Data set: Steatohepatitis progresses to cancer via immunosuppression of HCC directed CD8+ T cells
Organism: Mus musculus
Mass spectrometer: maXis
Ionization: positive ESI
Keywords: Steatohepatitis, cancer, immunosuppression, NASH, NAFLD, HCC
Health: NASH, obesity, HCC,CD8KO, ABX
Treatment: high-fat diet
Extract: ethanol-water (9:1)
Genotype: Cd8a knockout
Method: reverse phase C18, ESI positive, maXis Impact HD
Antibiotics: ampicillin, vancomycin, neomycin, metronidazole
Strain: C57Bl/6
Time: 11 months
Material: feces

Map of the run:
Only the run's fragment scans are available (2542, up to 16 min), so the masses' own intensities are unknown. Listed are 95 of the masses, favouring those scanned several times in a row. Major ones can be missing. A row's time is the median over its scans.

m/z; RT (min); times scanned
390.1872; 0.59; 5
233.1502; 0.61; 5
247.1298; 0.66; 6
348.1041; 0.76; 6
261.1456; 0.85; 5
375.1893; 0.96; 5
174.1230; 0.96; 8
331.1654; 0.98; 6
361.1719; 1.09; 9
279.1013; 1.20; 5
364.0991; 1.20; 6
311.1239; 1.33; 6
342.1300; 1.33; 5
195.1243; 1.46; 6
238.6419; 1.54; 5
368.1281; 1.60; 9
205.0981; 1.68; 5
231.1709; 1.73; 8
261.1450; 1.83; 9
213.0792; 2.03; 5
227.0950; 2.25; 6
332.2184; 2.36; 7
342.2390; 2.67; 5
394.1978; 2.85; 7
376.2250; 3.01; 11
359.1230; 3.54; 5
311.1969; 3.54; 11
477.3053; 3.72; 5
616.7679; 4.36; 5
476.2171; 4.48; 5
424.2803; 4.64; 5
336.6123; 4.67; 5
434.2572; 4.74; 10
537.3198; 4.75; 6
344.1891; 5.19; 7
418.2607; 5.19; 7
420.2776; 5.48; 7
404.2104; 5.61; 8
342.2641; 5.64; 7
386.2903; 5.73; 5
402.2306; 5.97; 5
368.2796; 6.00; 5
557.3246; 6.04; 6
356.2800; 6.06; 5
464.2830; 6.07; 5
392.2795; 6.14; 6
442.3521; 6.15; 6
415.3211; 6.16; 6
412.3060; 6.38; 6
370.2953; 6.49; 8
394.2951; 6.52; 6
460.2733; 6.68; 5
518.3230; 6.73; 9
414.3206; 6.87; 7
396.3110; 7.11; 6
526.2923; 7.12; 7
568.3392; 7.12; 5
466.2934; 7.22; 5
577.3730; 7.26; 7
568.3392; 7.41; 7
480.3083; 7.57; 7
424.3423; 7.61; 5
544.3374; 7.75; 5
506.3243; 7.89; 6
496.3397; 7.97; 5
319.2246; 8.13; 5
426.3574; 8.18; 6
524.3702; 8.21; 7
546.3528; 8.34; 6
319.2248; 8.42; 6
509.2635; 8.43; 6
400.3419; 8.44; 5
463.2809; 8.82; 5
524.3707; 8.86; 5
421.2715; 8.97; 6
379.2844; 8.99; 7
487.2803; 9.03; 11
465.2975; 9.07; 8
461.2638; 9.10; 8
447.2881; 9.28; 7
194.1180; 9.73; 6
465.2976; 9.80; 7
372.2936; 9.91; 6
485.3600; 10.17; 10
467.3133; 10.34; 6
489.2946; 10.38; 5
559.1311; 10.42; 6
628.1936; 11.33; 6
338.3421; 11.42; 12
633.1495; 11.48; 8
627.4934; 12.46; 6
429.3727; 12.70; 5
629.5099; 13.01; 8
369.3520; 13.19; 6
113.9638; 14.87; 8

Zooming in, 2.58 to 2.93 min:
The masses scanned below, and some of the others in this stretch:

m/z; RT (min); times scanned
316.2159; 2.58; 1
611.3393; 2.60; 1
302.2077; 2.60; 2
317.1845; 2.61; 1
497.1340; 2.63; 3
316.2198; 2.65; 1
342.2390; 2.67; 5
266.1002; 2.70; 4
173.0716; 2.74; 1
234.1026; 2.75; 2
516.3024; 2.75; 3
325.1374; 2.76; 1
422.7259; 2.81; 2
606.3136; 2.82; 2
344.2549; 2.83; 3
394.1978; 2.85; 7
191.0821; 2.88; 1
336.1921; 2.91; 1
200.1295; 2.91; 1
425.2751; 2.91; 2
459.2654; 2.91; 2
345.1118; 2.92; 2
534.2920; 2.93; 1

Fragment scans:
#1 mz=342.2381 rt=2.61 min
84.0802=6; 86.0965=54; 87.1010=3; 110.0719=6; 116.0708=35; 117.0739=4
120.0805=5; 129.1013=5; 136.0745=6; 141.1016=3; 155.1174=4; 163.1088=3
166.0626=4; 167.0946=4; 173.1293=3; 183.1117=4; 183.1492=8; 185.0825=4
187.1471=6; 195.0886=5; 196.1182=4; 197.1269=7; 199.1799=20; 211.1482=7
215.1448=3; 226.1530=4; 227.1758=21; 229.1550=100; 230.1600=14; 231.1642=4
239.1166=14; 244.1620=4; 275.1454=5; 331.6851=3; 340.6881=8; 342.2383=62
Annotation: [M+H]+ of C17H31N3O4; a weak lead is Ile-Leu-Pro, CCC(C)C(N)C(=O)NC(CC(C)C)C(=O)N1CCCC1C(=O)O or something close to it.
Peaks: m/z 84.0802 C5H10N+ | m/z 86.0965 C5H12N+ | m/z 110.0719 C5H8N3+ | m/z 116.0708 C5H10NO2+ | m/z 120.0805 C8H10N+ | m/z 129.1013 C6H13N2O+ | m/z 136.0745 C8H10NO+ | m/z 155.1174 C8H15N2O+ | m/z 183.1117 C9H15N2O2+ | m/z 183.1492 C10H19N2O+ | m/z 187.1471 C14H19+ | m/z 197.1269 C10H17N2O2+ | m/z 199.1799 C11H23N2O+ | m/z 211.1482 C16H19+ | m/z 226.1530 C11H20N3O2+ | m/z 227.1758 C12H23N2O2+ | m/z 229.1550 C11H21N2O3+ | m/z 342.2383 precursor

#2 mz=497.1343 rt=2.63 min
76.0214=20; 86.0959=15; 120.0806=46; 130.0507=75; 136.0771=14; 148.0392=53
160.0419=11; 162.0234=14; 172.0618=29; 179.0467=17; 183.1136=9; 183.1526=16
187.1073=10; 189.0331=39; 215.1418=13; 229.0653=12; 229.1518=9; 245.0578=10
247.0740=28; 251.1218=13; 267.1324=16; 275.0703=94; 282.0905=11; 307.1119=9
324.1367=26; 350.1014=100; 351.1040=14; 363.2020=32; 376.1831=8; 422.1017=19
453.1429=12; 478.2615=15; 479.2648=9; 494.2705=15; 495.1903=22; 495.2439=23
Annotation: Likely formula C20H24N4O9S ([M+H]+, ion C20H25N4O9S+). Likely class: Carboxylic acids and derivatives.
Peaks: m/z 76.0214 C2H6NS+ | m/z 86.0959 C5H12N+ | m/z 120.0806 C8H10N+ | m/z 130.0507 C5H8NO3+ | m/z 148.0392 C8H6NO2+ | m/z 160.0419 C6H10NO2S+ | m/z 162.0234 C5H8NO3S+ | m/z 172.0618 C7H10NO4+ | m/z 183.1136 C9H15N2O2+ | m/z 187.1073 C8H15N2O3+ | m/z 215.1418 C15H19O+ | m/z 422.1017 C18H20N3O7S+ (C2H5NO2 lost) | m/z 453.1429 C19H25N4O7S+ (CO2 lost)

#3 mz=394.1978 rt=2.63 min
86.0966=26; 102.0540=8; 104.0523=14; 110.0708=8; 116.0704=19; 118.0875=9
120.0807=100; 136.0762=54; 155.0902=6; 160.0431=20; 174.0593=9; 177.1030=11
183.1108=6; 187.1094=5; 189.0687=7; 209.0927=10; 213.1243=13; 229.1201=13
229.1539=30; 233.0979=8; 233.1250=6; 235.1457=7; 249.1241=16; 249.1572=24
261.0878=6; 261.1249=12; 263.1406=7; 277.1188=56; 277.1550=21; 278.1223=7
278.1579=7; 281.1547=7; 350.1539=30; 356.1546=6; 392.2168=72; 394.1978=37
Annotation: Tentative composition C19H28N3O6+. This scan alone may not settle the call.
Chance of each structure for C19H27N3O6 [M+H]+: Asp-Leu-Phe, CC(C)CC(NC(=O)C(N)CC(=O)O)C(=O)NC(Cc1ccccc1)C(=O)O, p=0.09 | Leu-Asp-Phe, CC(C)CC(N)C(=O)NC(CC(=O)O)C(=O)NC(Cc1ccccc1)C(=O)O, p=0.08 | Ile-Asp-Phe, CCC(C)C(N)C(=O)NC(CC(=O)O)C(=O)NC(Cc1ccccc1)C(=O)O, p=0.04 | none of these, p=0.79
Peaks: m/z 86.0966 C5H12N+ | m/z 102.0540 C4H8NO2+ | m/z 110.0708 C5H8N3+ | m/z 116.0704 C5H10NO2+ | m/z 118.0875 C5H12NO2+ | m/z 120.0807 C8H10N+ | m/z 136.0762 C8H10NO+ | m/z 177.1030 C10H13N2O+ | m/z 183.1108 C9H15N2O2+ | m/z 187.1094 C8H15N2O3+ | m/z 189.0687 C15H9+ | m/z 209.0927 C10H13N2O3+ | m/z 213.1243 C10H17N2O3+ | m/z 229.1539 C11H21N2O3+ | m/z 233.0979 C17H13O+ | m/z 249.1241 C13H17N2O3+ | m/z 261.0878 C13H13N2O4+ | m/z 261.1249 C14H17N2O3+ | m/z 263.1406 C14H19N2O3+ | m/z 277.1188 C14H17N2O4+ | m/z 277.1550 C15H21N2O3+ | m/z 394.1978 precursor

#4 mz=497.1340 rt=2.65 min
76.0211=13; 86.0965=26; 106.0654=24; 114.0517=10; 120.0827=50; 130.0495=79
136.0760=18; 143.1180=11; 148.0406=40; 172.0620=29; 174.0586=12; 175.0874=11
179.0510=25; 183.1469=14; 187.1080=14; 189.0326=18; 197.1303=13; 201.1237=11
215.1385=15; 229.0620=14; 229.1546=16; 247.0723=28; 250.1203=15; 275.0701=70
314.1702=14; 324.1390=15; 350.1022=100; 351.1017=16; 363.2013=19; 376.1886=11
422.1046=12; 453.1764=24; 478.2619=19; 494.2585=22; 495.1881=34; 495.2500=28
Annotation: Losses from the precursor: C2H5NO2 to 422.1046. Low-mass fragments fit 106.0654 C7H8N+, 86.0965 C5H12N+. Often a marker: 86.0965 (leucine or isoleucine immonium); isomers are possible.

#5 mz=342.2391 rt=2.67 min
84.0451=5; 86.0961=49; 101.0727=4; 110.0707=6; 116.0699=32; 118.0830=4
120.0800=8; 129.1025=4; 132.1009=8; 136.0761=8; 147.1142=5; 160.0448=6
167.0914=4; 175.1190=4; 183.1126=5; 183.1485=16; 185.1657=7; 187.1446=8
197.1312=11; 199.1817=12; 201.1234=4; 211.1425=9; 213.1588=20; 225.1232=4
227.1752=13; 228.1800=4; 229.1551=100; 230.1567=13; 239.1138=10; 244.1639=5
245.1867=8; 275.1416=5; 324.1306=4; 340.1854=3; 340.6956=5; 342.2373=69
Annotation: [M+H]+ of C17H31N3O4; a weak lead is Ile-Leu-Pro, CCC(C)C(N)C(=O)NC(CC(C)C)C(=O)N1CCCC1C(=O)O or something close to it.
Peaks: m/z 84.0451 C4H6NO+ | m/z 86.0961 C5H12N+ | m/z 110.0707 C5H8N3+ | m/z 116.0699 C5H10NO2+ | m/z 120.0800 C8H10N+ | m/z 132.1009 C6H14NO2+ | m/z 136.0761 C8H10NO+ | m/z 147.1142 C6H15N2O2+ | m/z 183.1126 C9H15N2O2+ | m/z 183.1485 C10H19N2O+ | m/z 185.1657 C10H21N2O+ | m/z 187.1446 C9H19N2O2+ | m/z 197.1312 C15H17+ | m/z 199.1817 C11H23N2O+ | m/z 201.1234 C9H17N2O3+ | m/z 211.1425 C11H19N2O2+ | m/z 213.1588 C11H21N2O2+ | m/z 227.1752 C12H23N2O2+ | m/z 229.1551 C11H21N2O3+ | m/z 244.1639 C11H22N3O3+ (C6H10O lost) | m/z 245.1867 C12H25N2O3+ (C5H7NO lost) | m/z 342.2373 precursor

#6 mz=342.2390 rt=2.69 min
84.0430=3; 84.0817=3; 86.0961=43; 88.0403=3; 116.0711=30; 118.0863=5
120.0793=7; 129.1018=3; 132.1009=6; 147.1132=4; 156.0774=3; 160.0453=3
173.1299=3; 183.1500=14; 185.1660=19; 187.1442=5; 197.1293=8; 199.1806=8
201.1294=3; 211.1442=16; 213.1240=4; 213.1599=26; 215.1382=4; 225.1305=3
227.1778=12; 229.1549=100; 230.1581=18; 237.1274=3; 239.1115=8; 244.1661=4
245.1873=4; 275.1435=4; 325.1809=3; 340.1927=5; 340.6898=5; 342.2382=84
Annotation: [M+H]+ of C17H31N3O4; a weak lead is diprotin A, CCC(C)C(N)C(=O)N1CCCC1C(=O)NC(C(=O)O)C(C)CC or something close to it. Likely class: Carboxylic acids and derivatives.
Chance of each structure for C17H31N3O4 [M+H]+: diprotin A, CCC(C)C(N)C(=O)N1CCCC1C(=O)NC(C(=O)O)C(C)CC, p=0.15 | none of these, p=0.85
Peaks: m/z 86.0961 C5H12N+ | m/z 116.0711 C5H10NO2+ | m/z 118.0863 C5H12NO2+ | m/z 120.0793 C8H10N+ | m/z 132.1009 C6H14NO2+ | m/z 183.1500 C10H19N2O+ | m/z 185.1660 C10H21N2O+ | m/z 187.1442 C9H19N2O2+ | m/z 197.1293 C10H17N2O2+ | m/z 199.1806 C11H23N2O+ | m/z 211.1442 C11H19N2O2+ | m/z 213.1240 C10H17N2O3+ | m/z 213.1599 C11H21N2O2+ | m/z 215.1382 C10H19N2O3+ | m/z 229.1549 C11H21N2O3+ | m/z 244.1661 C11H22N3O3+ (C6H10O lost) | m/z 245.1873 C12H25N2O3+ (C5H7NO lost) | m/z 342.2382 precursor

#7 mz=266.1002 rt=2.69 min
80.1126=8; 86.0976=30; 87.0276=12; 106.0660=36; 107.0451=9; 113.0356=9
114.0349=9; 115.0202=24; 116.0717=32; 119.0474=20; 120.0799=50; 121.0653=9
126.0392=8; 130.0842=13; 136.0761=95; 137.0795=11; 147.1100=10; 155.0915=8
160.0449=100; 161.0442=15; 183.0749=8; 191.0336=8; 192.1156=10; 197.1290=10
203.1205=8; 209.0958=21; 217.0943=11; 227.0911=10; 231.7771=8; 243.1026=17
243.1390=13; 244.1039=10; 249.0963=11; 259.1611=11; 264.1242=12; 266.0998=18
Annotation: Tentative composition C11H17NNaO5+. Another ion of the same compound would help confirm this.
Peaks: m/z 86.0976 C5H12N+ | m/z 106.0660 C7H8N+ | m/z 107.0451 C5H8NaO+ | m/z 116.0717 C5H10NO2+ | m/z 121.0653 C8H9O+ | m/z 126.0392 C2H8NO5+ | m/z 136.0761 C8H10NO+ | m/z 161.0442 C6H9O5+ | m/z 266.0998 precursor

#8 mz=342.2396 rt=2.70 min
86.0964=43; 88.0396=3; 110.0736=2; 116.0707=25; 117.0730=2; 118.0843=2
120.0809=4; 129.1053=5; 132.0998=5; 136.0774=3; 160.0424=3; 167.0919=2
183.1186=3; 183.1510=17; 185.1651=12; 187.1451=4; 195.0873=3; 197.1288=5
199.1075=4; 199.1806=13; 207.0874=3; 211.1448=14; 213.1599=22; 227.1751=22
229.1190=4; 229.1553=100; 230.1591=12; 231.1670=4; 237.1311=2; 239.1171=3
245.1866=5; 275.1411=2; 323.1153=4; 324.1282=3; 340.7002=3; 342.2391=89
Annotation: [M+H]+ of C17H31N3O4; a weak lead is diprotin A, CCC(C)C(N)C(=O)N1CCCC1C(=O)NC(C(=O)O)C(C)CC or something close to it.
Chance of each structure for C17H31N3O4 [M+H]+: diprotin A, CCC(C)C(N)C(=O)N1CCCC1C(=O)NC(C(=O)O)C(C)CC, p=0.15 | none of these, p=0.85
Peaks: m/z 86.0964 C5H12N+ | m/z 116.0707 C5H10NO2+ | m/z 120.0809 C8H10N+ | m/z 183.1510 C10H19N2O+ | m/z 185.1651 C10H21N2O+ | m/z 197.1288 C10H17N2O2+ | m/z 199.1806 C11H23N2O+ | m/z 211.1448 C11H19N2O2+ | m/z 213.1599 C11H21N2O2+ | m/z 227.1751 C12H23N2O2+ | m/z 229.1553 C11H21N2O3+ | m/z 245.1866 C12H25N2O3+ (C5H7NO lost) | m/z 342.2391 precursor

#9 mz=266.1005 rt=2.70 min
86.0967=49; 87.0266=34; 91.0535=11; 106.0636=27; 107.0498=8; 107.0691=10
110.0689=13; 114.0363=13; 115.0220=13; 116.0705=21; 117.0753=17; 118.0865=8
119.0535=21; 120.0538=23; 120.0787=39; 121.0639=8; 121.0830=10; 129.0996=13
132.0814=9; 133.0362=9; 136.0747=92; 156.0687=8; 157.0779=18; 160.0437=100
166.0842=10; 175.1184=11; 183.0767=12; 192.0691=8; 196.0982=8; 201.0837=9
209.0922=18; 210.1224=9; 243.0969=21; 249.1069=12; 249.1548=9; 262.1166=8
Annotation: Tentative composition C11H17NNaO5+. Another ion of the same compound would help confirm this.

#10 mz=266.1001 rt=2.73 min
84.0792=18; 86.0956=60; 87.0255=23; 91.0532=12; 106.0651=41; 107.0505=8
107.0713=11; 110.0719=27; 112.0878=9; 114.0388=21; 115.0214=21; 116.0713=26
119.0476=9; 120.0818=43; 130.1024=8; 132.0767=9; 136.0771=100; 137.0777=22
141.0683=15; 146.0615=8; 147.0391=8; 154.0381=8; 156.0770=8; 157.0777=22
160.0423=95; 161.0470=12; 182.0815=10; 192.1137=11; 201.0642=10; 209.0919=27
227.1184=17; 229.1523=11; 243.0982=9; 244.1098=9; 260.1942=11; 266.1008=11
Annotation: Likely formula C11H17NO5 ([M+Na]+, ion C11H17NNaO5+). Another ion of the same compound would help confirm this.
Peaks: m/z 84.0792 C5H10N+ | m/z 86.0956 C5H12N+ | m/z 106.0651 C7H8N+ | m/z 107.0505 C7H7O+ | m/z 116.0713 C5H10NO2+ | m/z 120.0818 C8H10N+ | m/z 132.0767 C7H11NNa+ | m/z 136.0771 C8H10NO+ | m/z 146.0615 C9H8NO+ | m/z 156.0770 C9H11NNa+ | m/z 182.0815 C9H12NO3+ (C2H5NaO2 lost) | m/z 266.1008 precursor

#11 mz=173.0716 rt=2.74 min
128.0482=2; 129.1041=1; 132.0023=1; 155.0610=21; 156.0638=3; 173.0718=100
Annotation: Likely formula C10H8N2O ([M+H]+, ion C10H9N2O+).
Peaks: m/z 128.0482 C9H6N+ (CH3NO lost) | m/z 155.0610 C10H7N2+ (H2O lost) | m/z 173.0718 precursor

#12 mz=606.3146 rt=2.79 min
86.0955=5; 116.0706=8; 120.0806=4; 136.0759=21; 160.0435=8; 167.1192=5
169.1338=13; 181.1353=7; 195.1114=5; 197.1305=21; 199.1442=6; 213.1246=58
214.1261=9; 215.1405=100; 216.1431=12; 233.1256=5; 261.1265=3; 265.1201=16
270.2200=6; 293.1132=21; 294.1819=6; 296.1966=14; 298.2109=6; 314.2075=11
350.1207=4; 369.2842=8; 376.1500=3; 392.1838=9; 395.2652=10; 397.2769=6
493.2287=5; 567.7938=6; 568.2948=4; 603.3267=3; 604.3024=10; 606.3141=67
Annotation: Likely formula C29H43N5O9 ([M+H]+, ion C29H44N5O9+).
Peaks: m/z 86.0955 C5H12N+ | m/z 116.0706 C5H10NO2+ | m/z 136.0759 C8H10NO+ | m/z 167.1192 C9H15N2O+ | m/z 169.1338 C9H17N2O+ | m/z 181.1353 C10H17N2O+ | m/z 199.1442 C10H19N2O2+ | m/z 213.1246 C10H17N2O3+ | m/z 293.1132 C14H17N2O5+ | m/z 296.1966 C15H26N3O3+ | m/z 314.2075 C15H28N3O4+ | m/z 369.2842 C19H37N4O3+ | m/z 392.1838 C19H26N3O6+ | m/z 606.3141 precursor

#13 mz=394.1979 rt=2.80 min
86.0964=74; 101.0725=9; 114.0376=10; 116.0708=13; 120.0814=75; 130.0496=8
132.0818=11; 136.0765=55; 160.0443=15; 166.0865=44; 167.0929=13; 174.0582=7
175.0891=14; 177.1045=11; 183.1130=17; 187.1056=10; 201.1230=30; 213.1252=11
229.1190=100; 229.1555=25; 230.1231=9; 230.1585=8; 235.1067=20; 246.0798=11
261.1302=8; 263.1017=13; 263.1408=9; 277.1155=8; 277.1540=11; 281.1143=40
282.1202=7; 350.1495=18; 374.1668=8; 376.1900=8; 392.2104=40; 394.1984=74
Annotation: Likely formula C19H27N3O6 ([M+H]+, ion C19H28N3O6+).
Chance of each structure for C19H27N3O6 [M+H]+: Ile-Asp-Phe, CCC(C)C(N)C(=O)NC(CC(=O)O)C(=O)NC(Cc1ccccc1)C(=O)O, p=0.09 | Asp-Leu-Phe, CC(C)CC(NC(=O)C(N)CC(=O)O)C(=O)NC(Cc1ccccc1)C(=O)O, p=0.08 | Leu-Asp-Phe, CC(C)CC(N)C(=O)NC(CC(=O)O)C(=O)NC(Cc1ccccc1)C(=O)O, p=0.08 | Asp-Ile-Phe, CCC(C)C(NC(=O)C(N)CC(=O)O)C(=O)NC(Cc1ccccc1)C(=O)O, p=0.05 | Glu-Val-Phe, CC(C)C(NC(=O)C(N)CCC(=O)O)C(=O)NC(Cc1ccccc1)C(=O)O, p=0.03 | none of these, p=0.67
Peaks: m/z 86.0964 C5H12N+ | m/z 101.0725 C4H9N2O+ | m/z 116.0708 C5H10NO2+ | m/z 120.0814 C8H10N+ | m/z 130.0496 C5H8NO3+ | m/z 132.0818 C9H10N+ | m/z 136.0765 C8H10NO+ | m/z 166.0865 C9H12NO2+ | m/z 167.0929 C6H15O5+ | m/z 183.1130 C9H15N2O2+ | m/z 187.1056 C8H15N2O3+ | m/z 201.1230 C9H17N2O3+ | m/z 229.1190 C10H17N2O4+ | m/z 229.1555 C11H21N2O3+ | m/z 235.1067 C12H15N2O3+ | m/z 261.1302 C12H21O6+ | m/z 263.1017 C13H15N2O4+ | m/z 263.1408 C14H19N2O3+ | m/z 277.1155 C14H17N2O4+ | m/z 277.1540 C15H21N2O3+ | m/z 376.1900 C19H26N3O5+ (H2O lost) | m/z 394.1984 precursor

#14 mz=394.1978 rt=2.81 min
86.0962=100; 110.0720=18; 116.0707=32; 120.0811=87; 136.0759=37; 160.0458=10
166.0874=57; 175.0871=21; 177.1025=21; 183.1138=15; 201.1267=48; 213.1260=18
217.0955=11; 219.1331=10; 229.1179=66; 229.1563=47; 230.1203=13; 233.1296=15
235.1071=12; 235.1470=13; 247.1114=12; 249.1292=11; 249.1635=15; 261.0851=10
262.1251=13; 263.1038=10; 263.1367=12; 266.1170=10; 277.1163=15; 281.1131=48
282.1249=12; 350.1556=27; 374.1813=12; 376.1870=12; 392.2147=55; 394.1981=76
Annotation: Likely formula C19H27N3O6 ([M+H]+, ion C19H28N3O6+).
Chance of each structure for C19H27N3O6 [M+H]+: Asp-Leu-Phe, CC(C)CC(NC(=O)C(N)CC(=O)O)C(=O)NC(Cc1ccccc1)C(=O)O, p=0.15 | Leu-Asp-Phe, CC(C)CC(N)C(=O)NC(CC(=O)O)C(=O)NC(Cc1ccccc1)C(=O)O, p=0.12 | Ile-Asp-Phe, CCC(C)C(N)C(=O)NC(CC(=O)O)C(=O)NC(Cc1ccccc1)C(=O)O, p=0.06 | CC(C)CC(NC(=O)C(CO)NC=O)C(=O)NC(Cc1ccccc1)C(=O)O (in silico), p=0.03 | none of these, p=0.64
Peaks: m/z 86.0962 C5H12N+ | m/z 110.0720 C5H8N3+ | m/z 116.0707 C5H10NO2+ | m/z 120.0811 C8H10N+ | m/z 136.0759 C8H10NO+ | m/z 166.0874 C9H12NO2+ | m/z 175.0871 C10H11N2O+ | m/z 177.1025 C10H13N2O+ | m/z 183.1138 C9H15N2O2+ | m/z 201.1267 C14H17O+ | m/z 213.1260 C15H17O+ | m/z 217.0955 C12H13N2O2+ | m/z 219.1331 C9H19N2O4+ | m/z 229.1179 C10H17N2O4+ | m/z 233.1296 C13H17N2O2+ | m/z 235.1071 C12H15N2O3+ | m/z 235.1470 C18H19+ | m/z 247.1114 C18H15O+ | m/z 249.1292 C18H17O+ | m/z 261.0851 C13H13N2O4+ | m/z 262.1251 C18H16NO+ | m/z 266.1170 C17H16NO2+ | m/z 277.1163 C14H17N2O4+ | m/z 281.1131 C13H17N2O5+ | m/z 282.1249 C16H16N3O2+ | m/z 376.1870 C19H26N3O5+ (H2O lost) | m/z 394.1981 precursor

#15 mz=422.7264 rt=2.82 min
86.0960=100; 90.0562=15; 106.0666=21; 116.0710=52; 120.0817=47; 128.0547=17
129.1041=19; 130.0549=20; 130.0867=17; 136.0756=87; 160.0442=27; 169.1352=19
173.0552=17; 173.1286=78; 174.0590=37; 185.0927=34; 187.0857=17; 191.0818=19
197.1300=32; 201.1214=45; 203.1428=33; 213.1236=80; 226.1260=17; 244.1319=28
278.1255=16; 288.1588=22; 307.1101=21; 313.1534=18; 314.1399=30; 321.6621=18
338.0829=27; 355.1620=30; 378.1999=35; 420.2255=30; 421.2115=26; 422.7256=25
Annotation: Low-mass fragments fit 169.1352 C9H17N2O+, 116.0710 C5H10NO2+, 90.0562 C3H8NO2+, 86.0960 C5H12N+. Often a marker: 86.0960 (leucine or isoleucine immonium); isomers are possible.

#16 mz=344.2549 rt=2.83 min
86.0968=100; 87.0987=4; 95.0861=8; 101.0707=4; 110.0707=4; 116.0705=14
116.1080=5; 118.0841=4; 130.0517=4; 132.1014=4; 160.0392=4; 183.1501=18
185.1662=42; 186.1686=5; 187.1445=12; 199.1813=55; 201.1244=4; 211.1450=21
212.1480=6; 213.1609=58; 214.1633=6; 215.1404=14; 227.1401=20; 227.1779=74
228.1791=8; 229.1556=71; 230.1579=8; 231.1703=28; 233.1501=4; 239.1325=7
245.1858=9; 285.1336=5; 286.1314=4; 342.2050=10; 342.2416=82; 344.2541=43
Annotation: [M+H]+ of C17H33N3O4; a weak lead is Leu-Ile-Val, CCC(C)C(NC(=O)C(N)CC(C)C)C(=O)NC(C(=O)O)C(C)C or something close to it.
Peaks: m/z 86.0968 C5H12N+ | m/z 95.0861 C7H11+ | m/z 101.0707 C4H9N2O+ | m/z 116.0705 C5H10NO2+ | m/z 116.1080 C6H14NO+ | m/z 132.1014 C6H14NO2+ | m/z 183.1501 C10H19N2O+ | m/z 185.1662 C10H21N2O+ | m/z 187.1445 C9H19N2O2+ | m/z 199.1813 C11H23N2O+ | m/z 201.1244 C9H17N2O3+ | m/z 211.1450 C11H19N2O2+ | m/z 213.1609 C11H21N2O2+ | m/z 215.1404 C10H19N2O3+ | m/z 227.1401 C11H19N2O3+ | m/z 229.1556 C11H21N2O3+ | m/z 231.1703 C11H23N2O3+ | m/z 233.1501 C10H21N2O4+ | m/z 245.1858 C12H25N2O3+ (C5H9NO lost) | m/z 344.2541 precursor

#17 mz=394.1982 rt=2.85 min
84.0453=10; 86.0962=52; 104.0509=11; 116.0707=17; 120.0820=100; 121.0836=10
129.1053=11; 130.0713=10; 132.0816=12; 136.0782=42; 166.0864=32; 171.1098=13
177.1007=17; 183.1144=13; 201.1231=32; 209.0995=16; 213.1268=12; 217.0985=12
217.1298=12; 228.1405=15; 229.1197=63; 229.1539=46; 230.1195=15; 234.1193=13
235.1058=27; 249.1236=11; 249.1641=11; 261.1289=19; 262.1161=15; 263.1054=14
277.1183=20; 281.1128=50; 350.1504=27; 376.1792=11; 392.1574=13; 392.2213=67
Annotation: Low-mass fragments fit 116.0707 C5H10NO2+, 86.0962 C5H12N+, 84.0453 C4H6NO+. Often a marker: 86.0962 (leucine or isoleucine immonium); isomers are possible.

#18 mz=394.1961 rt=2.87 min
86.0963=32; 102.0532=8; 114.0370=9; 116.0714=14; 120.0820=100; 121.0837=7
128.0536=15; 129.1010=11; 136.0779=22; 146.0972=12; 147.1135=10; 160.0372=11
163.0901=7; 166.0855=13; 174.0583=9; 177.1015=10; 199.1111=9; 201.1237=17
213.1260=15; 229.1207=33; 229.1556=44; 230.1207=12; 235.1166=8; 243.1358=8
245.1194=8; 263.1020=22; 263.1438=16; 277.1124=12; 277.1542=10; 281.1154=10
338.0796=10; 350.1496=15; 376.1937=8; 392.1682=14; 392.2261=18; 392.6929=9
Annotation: Likely formula C19H27N3O6 ([M+H]+, ion C19H28N3O6+). This scan alone may not settle the call.
Chance of each structure for C19H27N3O6 [M+H]+: Ile-Asp-Phe, CCC(C)C(N)C(=O)NC(CC(=O)O)C(=O)NC(Cc1ccccc1)C(=O)O, p=0.06 | Leu-Asp-Phe, CC(C)CC(N)C(=O)NC(CC(=O)O)C(=O)NC(Cc1ccccc1)C(=O)O, p=0.05 | none of these, p=0.89
Peaks: m/z 86.0963 C5H12N+ | m/z 102.0532 C4H8NO2+ | m/z 116.0714 C5H10NO2+ | m/z 120.0820 C8H10N+ | m/z 129.1010 C6H13N2O+ | m/z 146.0972 C10H12N+ | m/z 147.1135 C6H15N2O2+ | m/z 166.0855 C9H12NO2+ | m/z 177.1015 C10H13N2O+ | m/z 199.1111 C14H15O+ | m/z 201.1237 C9H17N2O3+ | m/z 229.1556 C11H21N2O3+ | m/z 235.1166 C10H19O6+ | m/z 263.1020 C13H15N2O4+ | m/z 277.1542 C15H21N2O3+

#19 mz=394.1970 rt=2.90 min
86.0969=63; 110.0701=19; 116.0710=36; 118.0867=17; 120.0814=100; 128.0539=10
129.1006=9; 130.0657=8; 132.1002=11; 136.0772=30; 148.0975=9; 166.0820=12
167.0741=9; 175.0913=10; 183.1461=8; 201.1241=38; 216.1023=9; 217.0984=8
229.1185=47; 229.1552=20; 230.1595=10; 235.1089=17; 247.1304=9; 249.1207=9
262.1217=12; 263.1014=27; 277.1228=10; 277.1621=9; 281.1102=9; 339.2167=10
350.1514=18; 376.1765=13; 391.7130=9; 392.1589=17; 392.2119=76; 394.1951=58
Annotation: Tentative composition C19H28N3O6+.
Chance of each structure for C19H27N3O6 [M+H]+: Phe-Asp-Ile, CCC(C)C(NC(=O)C(CC(=O)O)NC(=O)C(N)Cc1ccccc1)C(=O)O, p=0.07 | Asp-Leu-Phe, CC(C)CC(NC(=O)C(N)CC(=O)O)C(=O)NC(Cc1ccccc1)C(=O)O, p=0.06 | Phe-Asp-Leu, CC(C)CC(NC(=O)C(CC(=O)O)NC(=O)C(N)Cc1ccccc1)C(=O)O, p=0.05 | Leu-Asp-Phe, CC(C)CC(N)C(=O)NC(CC(=O)O)C(=O)NC(Cc1ccccc1)C(=O)O, p=0.04 | Ile-Asp-Phe, CCC(C)C(N)C(=O)NC(CC(=O)O)C(=O)NC(Cc1ccccc1)C(=O)O, p=0.04 | none of these, p=0.74
Peaks: m/z 86.0969 C5H12N+ | m/z 110.0701 C5H8N3+ | m/z 116.0710 C5H10NO2+ | m/z 118.0867 C5H12NO2+ | m/z 120.0814 C8H10N+ | m/z 129.1006 C6H13N2O+ | m/z 130.0657 C9H8N+ | m/z 132.1002 C6H14NO2+ | m/z 136.0772 C8H10NO+ | m/z 148.0975 C6H14NO3+ | m/z 166.0820 C4H12N3O4+ | m/z 201.1241 C9H17N2O3+ | m/z 216.1023 C13H14NO2+ | m/z 217.0984 C12H13N2O2+ | m/z 229.1185 C10H17N2O4+ | m/z 229.1552 C11H21N2O3+ | m/z 235.1089 C12H15N2O3+ | m/z 262.1217 C18H16NO+ | m/z 263.1014 C13H15N2O4+ | m/z 277.1621 C13H25O6+ | m/z 281.1102 C13H17N2O5+ | m/z 394.1951 precursor

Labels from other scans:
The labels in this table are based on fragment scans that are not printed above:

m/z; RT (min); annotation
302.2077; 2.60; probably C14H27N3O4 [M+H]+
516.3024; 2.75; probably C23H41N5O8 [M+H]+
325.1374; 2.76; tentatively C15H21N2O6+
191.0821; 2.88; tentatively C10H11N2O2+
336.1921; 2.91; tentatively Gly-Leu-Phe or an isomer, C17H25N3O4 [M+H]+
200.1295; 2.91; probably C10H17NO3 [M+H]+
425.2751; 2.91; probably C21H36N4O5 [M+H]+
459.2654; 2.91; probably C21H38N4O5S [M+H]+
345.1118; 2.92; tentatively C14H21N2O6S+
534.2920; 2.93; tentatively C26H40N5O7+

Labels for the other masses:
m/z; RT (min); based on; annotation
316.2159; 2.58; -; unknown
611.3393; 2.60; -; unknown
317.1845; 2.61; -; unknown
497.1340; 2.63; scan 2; probably C20H24N4O9S [M+H]+
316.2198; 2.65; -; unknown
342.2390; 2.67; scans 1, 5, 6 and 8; tentatively Ile-Leu-Pro or an isomer, C17H31N3O4 [M+H]+
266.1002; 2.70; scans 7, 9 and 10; probably C11H17NO5 [M+Na]+
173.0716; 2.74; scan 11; probably C10H8N2O [M+H]+
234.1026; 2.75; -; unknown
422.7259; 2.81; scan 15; unknown
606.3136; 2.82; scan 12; probably C29H43N5O9 [M+H]+
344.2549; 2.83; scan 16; tentatively Leu-Ile-Val or an isomer, C17H33N3O4 [M+H]+
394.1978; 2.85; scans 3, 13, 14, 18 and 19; probably C19H27N3O6 [M+H]+